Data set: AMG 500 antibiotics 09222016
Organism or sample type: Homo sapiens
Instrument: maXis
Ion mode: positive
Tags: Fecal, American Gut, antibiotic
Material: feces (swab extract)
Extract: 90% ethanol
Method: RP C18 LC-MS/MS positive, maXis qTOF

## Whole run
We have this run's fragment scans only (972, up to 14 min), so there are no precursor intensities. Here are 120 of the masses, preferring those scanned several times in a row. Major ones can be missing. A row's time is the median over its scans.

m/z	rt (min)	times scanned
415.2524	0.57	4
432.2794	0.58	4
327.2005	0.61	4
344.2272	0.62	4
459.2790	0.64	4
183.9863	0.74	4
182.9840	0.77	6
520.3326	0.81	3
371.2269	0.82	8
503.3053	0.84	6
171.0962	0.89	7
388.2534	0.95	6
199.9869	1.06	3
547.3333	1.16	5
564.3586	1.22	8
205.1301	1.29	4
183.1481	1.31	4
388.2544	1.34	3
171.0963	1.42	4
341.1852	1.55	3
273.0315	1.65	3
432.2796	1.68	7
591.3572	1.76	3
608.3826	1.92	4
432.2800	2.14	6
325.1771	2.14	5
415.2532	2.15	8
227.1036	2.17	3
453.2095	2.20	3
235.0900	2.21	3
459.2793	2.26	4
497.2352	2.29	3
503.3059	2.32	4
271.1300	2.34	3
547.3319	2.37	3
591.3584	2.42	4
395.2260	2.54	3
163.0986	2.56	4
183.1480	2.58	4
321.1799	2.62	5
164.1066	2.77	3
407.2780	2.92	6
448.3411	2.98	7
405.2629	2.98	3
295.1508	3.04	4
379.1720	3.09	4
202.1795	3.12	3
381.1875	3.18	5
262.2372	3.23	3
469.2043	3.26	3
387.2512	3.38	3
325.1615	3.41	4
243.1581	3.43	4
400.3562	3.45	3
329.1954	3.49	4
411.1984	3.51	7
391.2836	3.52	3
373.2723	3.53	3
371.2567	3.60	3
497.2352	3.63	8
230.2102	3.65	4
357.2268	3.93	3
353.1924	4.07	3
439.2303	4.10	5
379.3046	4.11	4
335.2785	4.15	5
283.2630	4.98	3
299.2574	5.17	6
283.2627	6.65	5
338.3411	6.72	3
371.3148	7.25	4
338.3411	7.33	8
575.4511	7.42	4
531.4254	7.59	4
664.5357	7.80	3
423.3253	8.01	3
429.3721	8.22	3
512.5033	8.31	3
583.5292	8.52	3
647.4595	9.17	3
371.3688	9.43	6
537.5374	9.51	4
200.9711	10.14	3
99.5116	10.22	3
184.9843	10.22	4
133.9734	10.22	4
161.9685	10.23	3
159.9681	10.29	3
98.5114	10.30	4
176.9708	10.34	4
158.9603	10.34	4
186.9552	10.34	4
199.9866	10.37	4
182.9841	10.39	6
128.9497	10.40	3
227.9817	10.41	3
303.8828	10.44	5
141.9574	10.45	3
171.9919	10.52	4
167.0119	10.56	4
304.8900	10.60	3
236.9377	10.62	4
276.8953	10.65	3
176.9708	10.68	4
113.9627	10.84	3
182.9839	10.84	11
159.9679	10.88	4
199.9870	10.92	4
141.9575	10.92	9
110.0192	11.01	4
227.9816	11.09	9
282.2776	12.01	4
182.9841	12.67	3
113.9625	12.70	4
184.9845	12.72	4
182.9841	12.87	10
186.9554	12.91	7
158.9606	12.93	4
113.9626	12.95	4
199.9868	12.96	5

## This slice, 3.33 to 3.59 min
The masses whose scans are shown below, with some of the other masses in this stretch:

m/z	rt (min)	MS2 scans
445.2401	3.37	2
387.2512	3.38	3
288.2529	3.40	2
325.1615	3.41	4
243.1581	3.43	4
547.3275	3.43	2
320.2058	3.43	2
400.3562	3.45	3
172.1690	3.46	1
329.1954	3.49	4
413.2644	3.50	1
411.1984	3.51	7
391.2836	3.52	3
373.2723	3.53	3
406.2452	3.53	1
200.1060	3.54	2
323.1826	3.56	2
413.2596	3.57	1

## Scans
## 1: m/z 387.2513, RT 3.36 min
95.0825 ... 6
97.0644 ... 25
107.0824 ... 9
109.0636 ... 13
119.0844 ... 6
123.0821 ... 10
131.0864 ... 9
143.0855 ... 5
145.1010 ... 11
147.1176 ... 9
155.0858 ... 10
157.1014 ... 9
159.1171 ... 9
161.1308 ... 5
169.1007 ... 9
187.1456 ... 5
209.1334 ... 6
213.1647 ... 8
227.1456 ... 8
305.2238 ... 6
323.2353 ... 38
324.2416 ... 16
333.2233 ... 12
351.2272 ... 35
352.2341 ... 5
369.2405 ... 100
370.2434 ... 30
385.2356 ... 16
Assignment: Mass differences fit 2 H2O to 351.2272. Ranked ion formulas (unconfirmed): C24H35O4+, score 0.90. Assuming C24H35O4+: assigned product ions: 369.2405 C24H33O3+, 351.2272 C24H31O2+, 323.2353 C23H31O+, 305.2238 C23H29+, 187.1456 C14H19+, 169.1007 C13H13+, 161.1308 C12H17+, 145.1010 C11H13+, 119.0844 C9H11+, 109.0636 C7H9O+, 97.0644 C6H9O+. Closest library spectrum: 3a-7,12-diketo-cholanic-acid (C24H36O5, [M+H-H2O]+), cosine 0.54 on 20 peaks; too weak to name it.

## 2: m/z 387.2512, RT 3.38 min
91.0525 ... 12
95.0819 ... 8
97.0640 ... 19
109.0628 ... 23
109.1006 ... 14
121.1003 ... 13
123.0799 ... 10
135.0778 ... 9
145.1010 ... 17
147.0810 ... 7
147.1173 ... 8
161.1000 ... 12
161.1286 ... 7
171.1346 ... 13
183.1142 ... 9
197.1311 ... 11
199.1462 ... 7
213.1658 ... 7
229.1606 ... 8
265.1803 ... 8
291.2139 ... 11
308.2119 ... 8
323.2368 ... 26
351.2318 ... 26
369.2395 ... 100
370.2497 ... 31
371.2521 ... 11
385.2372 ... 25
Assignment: Likely formula C24H34O4 ([M+H]+, ion C24H35O4+). A better scan would help confirm this. Estimated probability 0.88.
Structure candidates for C24H34O4 [M+H]+, most likely first:
  3,12-Dioxochol-4-en-24-oic Acid, CC(CCC(=O)O)C1CCC2C3CCC4=CC(=O)CCC4(C)C3CC(=O)C12C, p=35%
  something else, p=65%
Assigned peaks:
  m/z 91.0525 C7H7+
  m/z 97.0640 C6H9O+
  m/z 109.1006 C8H13+
  m/z 121.1003 C9H13+
  m/z 123.0799 C8H11O+
  m/z 145.1010 C11H13+
  m/z 183.1142 C14H15+
  m/z 197.1311 C15H17+ (loss of C9H18O4)
  m/z 199.1462 C15H19+ (loss of C9H16O4)
  m/z 369.2395 C24H33O3+ (loss of H2O)
  m/z 370.2497 C24H34O3+•

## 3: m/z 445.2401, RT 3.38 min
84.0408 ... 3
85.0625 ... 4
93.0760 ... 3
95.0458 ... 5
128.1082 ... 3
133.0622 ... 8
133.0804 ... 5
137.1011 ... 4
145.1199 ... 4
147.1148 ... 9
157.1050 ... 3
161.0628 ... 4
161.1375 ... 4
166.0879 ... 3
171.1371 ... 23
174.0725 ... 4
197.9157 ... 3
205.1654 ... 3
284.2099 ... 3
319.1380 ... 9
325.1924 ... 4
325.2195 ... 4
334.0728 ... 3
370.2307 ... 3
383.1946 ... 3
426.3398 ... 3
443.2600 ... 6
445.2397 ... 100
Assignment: The ion is C20H38NaO9+. A better scan would help confirm this.

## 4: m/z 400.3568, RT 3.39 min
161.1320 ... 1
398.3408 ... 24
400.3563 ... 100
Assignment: Tentative composition C27H46NO+. A better scan would help confirm this.

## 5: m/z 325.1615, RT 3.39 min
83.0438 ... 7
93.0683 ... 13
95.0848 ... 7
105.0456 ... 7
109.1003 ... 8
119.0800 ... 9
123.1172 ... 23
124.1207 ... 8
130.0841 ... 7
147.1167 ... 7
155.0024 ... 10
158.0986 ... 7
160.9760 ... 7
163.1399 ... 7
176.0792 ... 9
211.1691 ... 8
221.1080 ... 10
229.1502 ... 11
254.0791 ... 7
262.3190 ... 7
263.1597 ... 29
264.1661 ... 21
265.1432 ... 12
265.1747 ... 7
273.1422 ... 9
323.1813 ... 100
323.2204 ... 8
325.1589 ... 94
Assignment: Tentative composition C15H26NaO6+. A better scan would help confirm this.

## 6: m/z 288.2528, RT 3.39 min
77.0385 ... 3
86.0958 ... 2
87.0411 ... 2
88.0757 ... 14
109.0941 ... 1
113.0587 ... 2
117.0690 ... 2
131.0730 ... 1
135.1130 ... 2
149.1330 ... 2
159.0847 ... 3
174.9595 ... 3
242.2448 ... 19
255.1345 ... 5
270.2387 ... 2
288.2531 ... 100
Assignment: Likely formula C16H33NO3 ([M+H]+, ion C16H34NO3+). Estimated probability 0.87.
Structure candidates for C16H33NO3 [M+H]+, most likely first:
  2-(dodecylamino)-4-hydroxybutanoic acid, CCCCCCCCCCCCNC(CCO)C(=O)O, p=25%
  something else, p=75%
Assigned peaks:
  m/z 77.0385 C6H5+
  m/z 86.0958 C5H12N+
  m/z 88.0757 C4H10NO+
  m/z 113.0587 C6H9O2+
  m/z 117.0690 C9H9+
  m/z 242.2448 C15H32NO+ (loss of CH2O2)
  m/z 288.2531 C16H34NO3+ precursor

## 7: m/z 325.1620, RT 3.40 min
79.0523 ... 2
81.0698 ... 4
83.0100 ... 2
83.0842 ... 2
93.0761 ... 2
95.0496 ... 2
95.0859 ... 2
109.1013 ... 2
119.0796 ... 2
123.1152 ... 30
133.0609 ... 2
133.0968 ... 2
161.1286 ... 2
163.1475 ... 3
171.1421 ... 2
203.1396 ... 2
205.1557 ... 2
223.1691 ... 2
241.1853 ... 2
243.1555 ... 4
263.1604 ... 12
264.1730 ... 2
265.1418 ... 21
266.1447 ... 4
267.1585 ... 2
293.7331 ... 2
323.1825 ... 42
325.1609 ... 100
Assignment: Likely formula C15H26O6 ([M+Na]+, ion C15H26NaO6+). Estimated probability 0.94.
Structure candidates for C15H26O6 [M+Na]+, most likely first:
  2,2-bis(acetyloxymethyl)heptyl acetate, CCCCCC(COC(C)=O)(COC(C)=O)COC(C)=O, p=8%
  (3,6-diacetyloxy-2,4-dimethylheptyl) acetate, CC(=O)OCC(C)C(OC(C)=O)C(C)CC(C)OC(C)=O, p=8%
  something else, p=84%
Assigned peaks:
  m/z 81.0698 C6H9+
  m/z 83.0842 C6H11+
  m/z 109.1013 C8H13+
  m/z 123.1152 C9H15+
  m/z 133.0609 C7H10NaO+ (loss of C8H16O5)
  m/z 163.1475 C12H19+ (loss of C3H7NaO6)
  m/z 203.1396 C12H20NaO+ (loss of C3H6O5)
  m/z 243.1555 C11H24NaO4+ (loss of C4H2O2)
  m/z 263.1604 C14H24NaO3+ (loss of CH2O3)
  m/z 265.1418 C15H21O4+
  m/z 267.1585 C15H23O4+
  m/z 325.1609 C15H26NaO6+ precursor

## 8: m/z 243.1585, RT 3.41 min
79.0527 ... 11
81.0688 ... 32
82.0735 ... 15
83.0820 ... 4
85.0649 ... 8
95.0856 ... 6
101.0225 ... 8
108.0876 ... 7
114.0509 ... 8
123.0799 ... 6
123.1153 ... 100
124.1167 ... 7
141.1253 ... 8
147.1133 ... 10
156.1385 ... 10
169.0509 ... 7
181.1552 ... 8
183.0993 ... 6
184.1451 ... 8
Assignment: Likely formula C13H22O4 ([M+H]+, ion C13H23O4+). Estimated probability 0.87.
Assigned peaks:
  m/z 79.0527 C6H7+ (loss of C7H16O4)
  m/z 81.0688 C6H9+ (loss of C7H14O4)
  m/z 85.0649 C5H9O+ (loss of C8H14O3)
  m/z 95.0856 C7H11+ (loss of C6H12O4)
  m/z 101.0225 C4H5O3+ (loss of C9H18O)
  m/z 123.0799 C8H11O+ (loss of C5H12O3)
  m/z 123.1153 C9H15+ (loss of C4H8O4)
  m/z 141.1253 C9H17O+ (loss of C4H6O3)
  m/z 183.0993 C10H15O3+ (loss of C3H8O)

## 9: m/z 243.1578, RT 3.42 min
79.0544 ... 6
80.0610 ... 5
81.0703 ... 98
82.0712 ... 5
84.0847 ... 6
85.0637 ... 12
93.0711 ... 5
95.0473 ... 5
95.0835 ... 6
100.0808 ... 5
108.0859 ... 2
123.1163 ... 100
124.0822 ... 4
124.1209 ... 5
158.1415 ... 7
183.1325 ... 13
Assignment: Likely formula C13H22O4 ([M+H]+, ion C13H23O4+). A better scan would help confirm this. Estimated probability 0.82.
Assigned peaks:
  m/z 79.0544 C6H7+ (loss of C7H16O4)
  m/z 85.0637 C5H9O+ (loss of C8H14O3)
  m/z 95.0473 C6H7O+ (loss of C7H16O3)
  m/z 123.1163 C9H15+ (loss of C4H8O4)

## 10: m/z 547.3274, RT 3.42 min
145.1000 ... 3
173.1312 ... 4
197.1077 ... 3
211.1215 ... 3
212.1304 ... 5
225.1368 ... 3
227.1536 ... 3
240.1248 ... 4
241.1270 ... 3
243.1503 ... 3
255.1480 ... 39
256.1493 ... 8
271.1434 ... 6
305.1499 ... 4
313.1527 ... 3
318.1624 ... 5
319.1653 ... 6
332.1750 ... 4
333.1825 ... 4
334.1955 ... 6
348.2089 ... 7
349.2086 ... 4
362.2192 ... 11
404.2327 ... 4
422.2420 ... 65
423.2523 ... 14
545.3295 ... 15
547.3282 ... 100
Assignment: Small ions: 173.1312 C13H17+, 145.1000 C11H13+. No confident formula. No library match.

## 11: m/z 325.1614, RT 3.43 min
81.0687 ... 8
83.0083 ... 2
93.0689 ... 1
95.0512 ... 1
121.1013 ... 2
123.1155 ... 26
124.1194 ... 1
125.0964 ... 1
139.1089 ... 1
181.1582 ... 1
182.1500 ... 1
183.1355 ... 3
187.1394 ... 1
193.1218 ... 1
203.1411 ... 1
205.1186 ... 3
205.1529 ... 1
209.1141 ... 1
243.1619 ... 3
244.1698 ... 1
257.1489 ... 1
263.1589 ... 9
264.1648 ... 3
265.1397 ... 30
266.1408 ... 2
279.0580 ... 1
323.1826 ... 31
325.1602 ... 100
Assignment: Likely formula C15H26O6 ([M+Na]+, ion C15H26NaO6+). Estimated probability 0.97.
Structure candidates for C15H26O6 [M+Na]+, most likely first:
  2,2-bis(acetyloxymethyl)heptyl acetate, CCCCCC(COC(C)=O)(COC(C)=O)COC(C)=O, p=8%
  (3,6-diacetyloxy-2,4-dimethylheptyl) acetate, CC(=O)OCC(C)C(OC(C)=O)C(C)CC(C)OC(C)=O, p=8%
  something else, p=84%
Assigned peaks:
  m/z 81.0687 C6H9+
  m/z 123.1155 C9H15+
  m/z 181.1582 C12H21O+ (loss of C3H5NaO5)
  m/z 183.1355 C11H19O2+ (loss of C4H7NaO4)
  m/z 203.1411 C14H19O+
  m/z 205.1186 C11H18NaO2+ (loss of C4H8O4)
  m/z 209.1141 C10H18NaO3+ (loss of C5H8O3)
  m/z 263.1589 C14H24NaO3+ (loss of CH2O3)
  m/z 265.1397 C13H22NaO4+ (loss of C2H4O2)
  m/z 325.1602 C15H26NaO6+ precursor

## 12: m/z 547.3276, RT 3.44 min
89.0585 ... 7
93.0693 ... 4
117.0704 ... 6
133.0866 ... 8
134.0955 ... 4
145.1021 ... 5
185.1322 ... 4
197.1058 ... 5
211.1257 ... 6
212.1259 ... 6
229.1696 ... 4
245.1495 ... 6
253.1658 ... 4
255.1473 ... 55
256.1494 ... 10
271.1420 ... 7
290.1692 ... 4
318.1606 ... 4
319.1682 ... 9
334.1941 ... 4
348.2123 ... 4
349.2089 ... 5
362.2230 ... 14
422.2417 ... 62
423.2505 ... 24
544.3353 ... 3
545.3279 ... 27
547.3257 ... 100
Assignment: Small ions: 134.0955 C9H12N+, 93.0693 C7H9+, 89.0585 C4H9O2+. No confident formula. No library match.

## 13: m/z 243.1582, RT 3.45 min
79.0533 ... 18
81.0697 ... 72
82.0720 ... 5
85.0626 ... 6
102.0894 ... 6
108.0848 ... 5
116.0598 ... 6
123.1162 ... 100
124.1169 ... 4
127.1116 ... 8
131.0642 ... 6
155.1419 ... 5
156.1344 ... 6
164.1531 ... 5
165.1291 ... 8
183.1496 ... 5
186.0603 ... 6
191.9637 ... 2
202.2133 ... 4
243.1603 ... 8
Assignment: Likely formula C13H22O4 ([M+H]+, ion C13H23O4+). A better scan would help confirm this. Estimated probability 0.87.
Assigned peaks:
  m/z 79.0533 C6H7+ (loss of C7H16O4)
  m/z 81.0697 C6H9+ (loss of C7H14O4)
  m/z 123.1162 C9H15+ (loss of C4H8O4)
  m/z 127.1116 C8H15O+ (loss of C5H8O3)
  m/z 155.1419 C10H19O+ (loss of C3H4O3)

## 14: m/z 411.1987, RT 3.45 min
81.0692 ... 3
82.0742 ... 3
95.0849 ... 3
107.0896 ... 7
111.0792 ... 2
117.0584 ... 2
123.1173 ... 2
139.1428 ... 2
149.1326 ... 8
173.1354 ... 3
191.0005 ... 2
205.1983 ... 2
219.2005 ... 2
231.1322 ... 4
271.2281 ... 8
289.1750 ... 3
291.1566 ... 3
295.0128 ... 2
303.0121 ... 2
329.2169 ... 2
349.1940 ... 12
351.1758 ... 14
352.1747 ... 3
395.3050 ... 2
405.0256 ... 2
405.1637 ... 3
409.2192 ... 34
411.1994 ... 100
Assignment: Mass differences fit C2H4O2 to 351.1758, C6H12O6 to 231.1322. Small ions: 95.0849 C7H11+, 81.0692 C6H9+. No confident formula. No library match.

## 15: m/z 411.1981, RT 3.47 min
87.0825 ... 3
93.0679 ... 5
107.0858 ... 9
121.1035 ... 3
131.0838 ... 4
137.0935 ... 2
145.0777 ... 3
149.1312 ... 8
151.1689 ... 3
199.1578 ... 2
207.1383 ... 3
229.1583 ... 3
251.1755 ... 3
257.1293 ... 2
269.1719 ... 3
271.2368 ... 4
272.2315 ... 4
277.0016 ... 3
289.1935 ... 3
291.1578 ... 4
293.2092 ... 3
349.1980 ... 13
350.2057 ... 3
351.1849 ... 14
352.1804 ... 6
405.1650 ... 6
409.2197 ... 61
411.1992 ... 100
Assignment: Small ions: 149.1312 C11H17+, 131.0838 C10H11+. No confident formula. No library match.

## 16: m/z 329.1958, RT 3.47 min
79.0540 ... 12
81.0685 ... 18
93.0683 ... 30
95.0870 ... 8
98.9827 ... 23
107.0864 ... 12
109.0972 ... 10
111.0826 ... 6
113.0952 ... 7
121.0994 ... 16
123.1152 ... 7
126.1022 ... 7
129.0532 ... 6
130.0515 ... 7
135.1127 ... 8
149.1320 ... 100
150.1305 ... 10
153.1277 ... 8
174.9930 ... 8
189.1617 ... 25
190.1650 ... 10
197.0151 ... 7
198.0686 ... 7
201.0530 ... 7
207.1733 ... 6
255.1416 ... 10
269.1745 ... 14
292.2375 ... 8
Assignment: Tentative composition C17H29O6+. Estimated probability 0.57.
Structure candidates for C17H28O6 [M+H]+, most likely first:
  2-(1-adamantylmethoxy)-6-(hydroxymethyl)oxane-3,4,5-triol, OCC1OC(OCC23CC4CC(CC(C4)C2)C3)C(O)C(O)C1O, p=15%
  something else, p=85%
Assigned peaks:
  m/z 79.0540 C6H7+
  m/z 81.0685 C6H9+
  m/z 93.0683 C7H9+
  m/z 113.0952 C7H13O+
  m/z 121.0994 C9H13+
  m/z 123.1152 C9H15+
  m/z 129.0532 C6H9O3+
  m/z 149.1320 C11H17+ (loss of C6H12O6)
  m/z 189.1617 C14H21+ (loss of C3H8O6)
  m/z 207.1733 C14H23O+ (loss of C3H6O5)

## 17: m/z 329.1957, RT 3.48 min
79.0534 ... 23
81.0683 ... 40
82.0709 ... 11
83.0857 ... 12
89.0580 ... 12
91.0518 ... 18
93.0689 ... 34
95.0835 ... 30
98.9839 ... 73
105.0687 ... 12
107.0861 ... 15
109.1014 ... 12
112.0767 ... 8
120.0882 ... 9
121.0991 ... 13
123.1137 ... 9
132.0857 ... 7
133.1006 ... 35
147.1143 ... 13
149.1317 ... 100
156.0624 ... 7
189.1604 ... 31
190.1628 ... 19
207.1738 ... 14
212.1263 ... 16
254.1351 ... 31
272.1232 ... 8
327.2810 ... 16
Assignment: The ion is C17H29O6+. A better scan would help confirm this.

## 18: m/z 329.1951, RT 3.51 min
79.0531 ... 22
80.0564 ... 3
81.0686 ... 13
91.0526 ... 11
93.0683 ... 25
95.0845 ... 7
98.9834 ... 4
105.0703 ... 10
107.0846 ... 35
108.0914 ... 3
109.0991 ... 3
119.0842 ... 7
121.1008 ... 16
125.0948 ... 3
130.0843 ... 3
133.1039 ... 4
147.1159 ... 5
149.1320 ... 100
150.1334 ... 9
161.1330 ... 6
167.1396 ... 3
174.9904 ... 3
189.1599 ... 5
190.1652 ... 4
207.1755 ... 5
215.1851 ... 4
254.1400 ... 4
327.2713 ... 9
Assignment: Likely formula C17H28O6 ([M+H]+, ion C17H29O6+). Estimated probability 0.85.
Assigned peaks:
  m/z 79.0531 C6H7+
  m/z 81.0686 C6H9+
  m/z 91.0526 C7H7+
  m/z 93.0683 C7H9+
  m/z 95.0845 C7H11+
  m/z 107.0846 C8H11+
  m/z 119.0842 C9H11+
  m/z 121.1008 C9H13+
  m/z 147.1159 C11H15+ (loss of C6H14O6)
  m/z 149.1320 C11H17+ (loss of C6H12O6)

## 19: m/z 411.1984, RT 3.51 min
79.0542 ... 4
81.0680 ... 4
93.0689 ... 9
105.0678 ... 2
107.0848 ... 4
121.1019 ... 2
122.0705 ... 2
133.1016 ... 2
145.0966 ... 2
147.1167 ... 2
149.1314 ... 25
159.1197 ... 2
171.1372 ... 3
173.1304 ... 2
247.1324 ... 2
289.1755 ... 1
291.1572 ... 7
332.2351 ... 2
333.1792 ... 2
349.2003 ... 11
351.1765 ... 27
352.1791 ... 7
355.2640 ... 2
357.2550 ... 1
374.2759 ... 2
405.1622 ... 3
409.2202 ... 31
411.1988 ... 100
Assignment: Likely formula C19H32O8 ([M+Na]+, ion C19H32NaO8+). Estimated probability 0.95. Likely class: Carboxylic acids and derivatives.
Assigned peaks:
  m/z 79.0542 C6H7+
  m/z 93.0689 C7H9+
  m/z 107.0848 C8H11+
  m/z 147.1167 C11H15+
  m/z 149.1314 C11H17+
  m/z 171.1372 C10H19O2+
  m/z 173.1304 C13H17+
  m/z 289.1755 C16H26NaO3+ (loss of C3H6O5)
  m/z 291.1572 C17H23O4+
  m/z 411.1988 C19H32NaO8+ precursor

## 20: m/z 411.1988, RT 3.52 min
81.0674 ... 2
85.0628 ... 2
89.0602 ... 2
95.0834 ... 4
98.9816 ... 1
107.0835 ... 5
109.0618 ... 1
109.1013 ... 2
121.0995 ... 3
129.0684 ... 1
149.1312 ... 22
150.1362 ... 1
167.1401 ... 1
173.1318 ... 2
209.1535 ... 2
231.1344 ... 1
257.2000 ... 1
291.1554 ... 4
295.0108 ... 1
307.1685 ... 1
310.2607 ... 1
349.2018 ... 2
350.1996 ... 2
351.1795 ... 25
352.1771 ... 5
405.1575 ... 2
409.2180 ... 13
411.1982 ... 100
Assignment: Likely formula C19H32O8 ([M+Na]+, ion C19H32NaO8+). Estimated probability 0.95.
Assigned peaks:
  m/z 109.0618 C5H10NaO+
  m/z 109.1013 C8H13+
  m/z 121.0995 C9H13+
  m/z 129.0684 C10H9+
  m/z 149.1312 C11H17+
  m/z 167.1401 C9H20NaO+
  m/z 173.1318 C13H17+
  m/z 231.1344 C13H20NaO2+ (loss of C6H12O6)
  m/z 351.1795 C19H27O6+
  m/z 411.1982 C19H32NaO8+ precursor

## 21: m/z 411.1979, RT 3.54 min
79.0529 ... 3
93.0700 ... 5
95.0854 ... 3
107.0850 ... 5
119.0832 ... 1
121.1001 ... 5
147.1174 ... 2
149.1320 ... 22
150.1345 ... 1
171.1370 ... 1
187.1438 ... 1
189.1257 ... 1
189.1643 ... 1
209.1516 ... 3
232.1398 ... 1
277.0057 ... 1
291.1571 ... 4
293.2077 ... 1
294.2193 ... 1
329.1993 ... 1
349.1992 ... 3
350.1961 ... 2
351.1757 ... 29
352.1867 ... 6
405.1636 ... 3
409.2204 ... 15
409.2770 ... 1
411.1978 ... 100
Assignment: Likely formula C19H32O8 ([M+Na]+, ion C19H32NaO8+). Estimated probability 0.95. Likely class: Carboxylic acids and derivatives.
Assigned peaks:
  m/z 79.0529 C6H7+
  m/z 93.0700 C7H9+
  m/z 95.0854 C7H11+
  m/z 107.0850 C8H11+
  m/z 121.1001 C9H13+
  m/z 149.1320 C11H17+
  m/z 209.1516 C13H21O2+
  m/z 291.1571 C17H23O4+
  m/z 351.1757 C17H28NaO6+ (loss of C2H4O2)
  m/z 352.1867 C19H28O6+•
  m/z 411.1978 C19H32NaO8+ precursor

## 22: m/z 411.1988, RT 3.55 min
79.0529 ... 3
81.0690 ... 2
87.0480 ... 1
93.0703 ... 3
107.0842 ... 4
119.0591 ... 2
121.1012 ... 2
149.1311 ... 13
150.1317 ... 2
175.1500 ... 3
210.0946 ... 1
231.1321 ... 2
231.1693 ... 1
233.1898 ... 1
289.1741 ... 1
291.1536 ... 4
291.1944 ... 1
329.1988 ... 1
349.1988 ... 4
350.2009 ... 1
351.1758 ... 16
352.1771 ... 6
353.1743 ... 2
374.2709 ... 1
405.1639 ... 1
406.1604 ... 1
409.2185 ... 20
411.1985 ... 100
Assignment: The ion is C19H32NaO8+. A better scan would help confirm this.

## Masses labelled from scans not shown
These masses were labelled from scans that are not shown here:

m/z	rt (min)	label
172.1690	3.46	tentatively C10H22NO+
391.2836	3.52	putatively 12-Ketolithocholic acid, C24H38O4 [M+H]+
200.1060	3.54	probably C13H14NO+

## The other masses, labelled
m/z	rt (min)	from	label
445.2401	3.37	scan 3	probably C20H38NaO9+
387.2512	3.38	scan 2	probably C24H34O4 [M+H]+
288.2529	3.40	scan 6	probably C16H33NO3 [M+H]+
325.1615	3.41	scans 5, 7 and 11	probably C15H26O6 [M+Na]+
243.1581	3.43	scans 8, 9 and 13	probably C13H22O4 [M+H]+
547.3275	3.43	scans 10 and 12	unknown
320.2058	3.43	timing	probably [M+NH4]+ of the molecule that gives 325.1615 (C15H26O6)
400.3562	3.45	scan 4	tentatively C27H46NO+
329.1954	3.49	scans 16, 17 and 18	probably C17H28O6 [M+H]+
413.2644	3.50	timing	probably [M+Na]+ of the molecule that gives 391.2836 (putatively 12-Ketolithocholic acid)
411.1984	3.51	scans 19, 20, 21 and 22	probably C19H32O8 [M+Na]+
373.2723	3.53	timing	probably [M+H-H2O]+ of the molecule that gives 391.2836 (putatively 12-Ketolithocholic acid)
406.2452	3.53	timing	probably [M+NH4]+ of the molecule that gives 411.1984 (C19H32O8)
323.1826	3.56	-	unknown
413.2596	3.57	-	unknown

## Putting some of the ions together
- At 3.41 min, 2 masses probably come from one molecule, C15H26O6: 325.1615 [M+Na]+ and 320.2058 [M+NH4]+.
- At 3.51 min, 2 masses probably come from one molecule, C19H32O8: 411.1984 [M+Na]+ and 406.2452 [M+NH4]+.
- At 3.52 min, 3 masses probably come from one molecule, putatively 12-Ketolithocholic acid (C24H38O4): 391.2836 [M+H]+, 413.2644 [M+Na]+ and 373.2723 [M+H-H2O]+.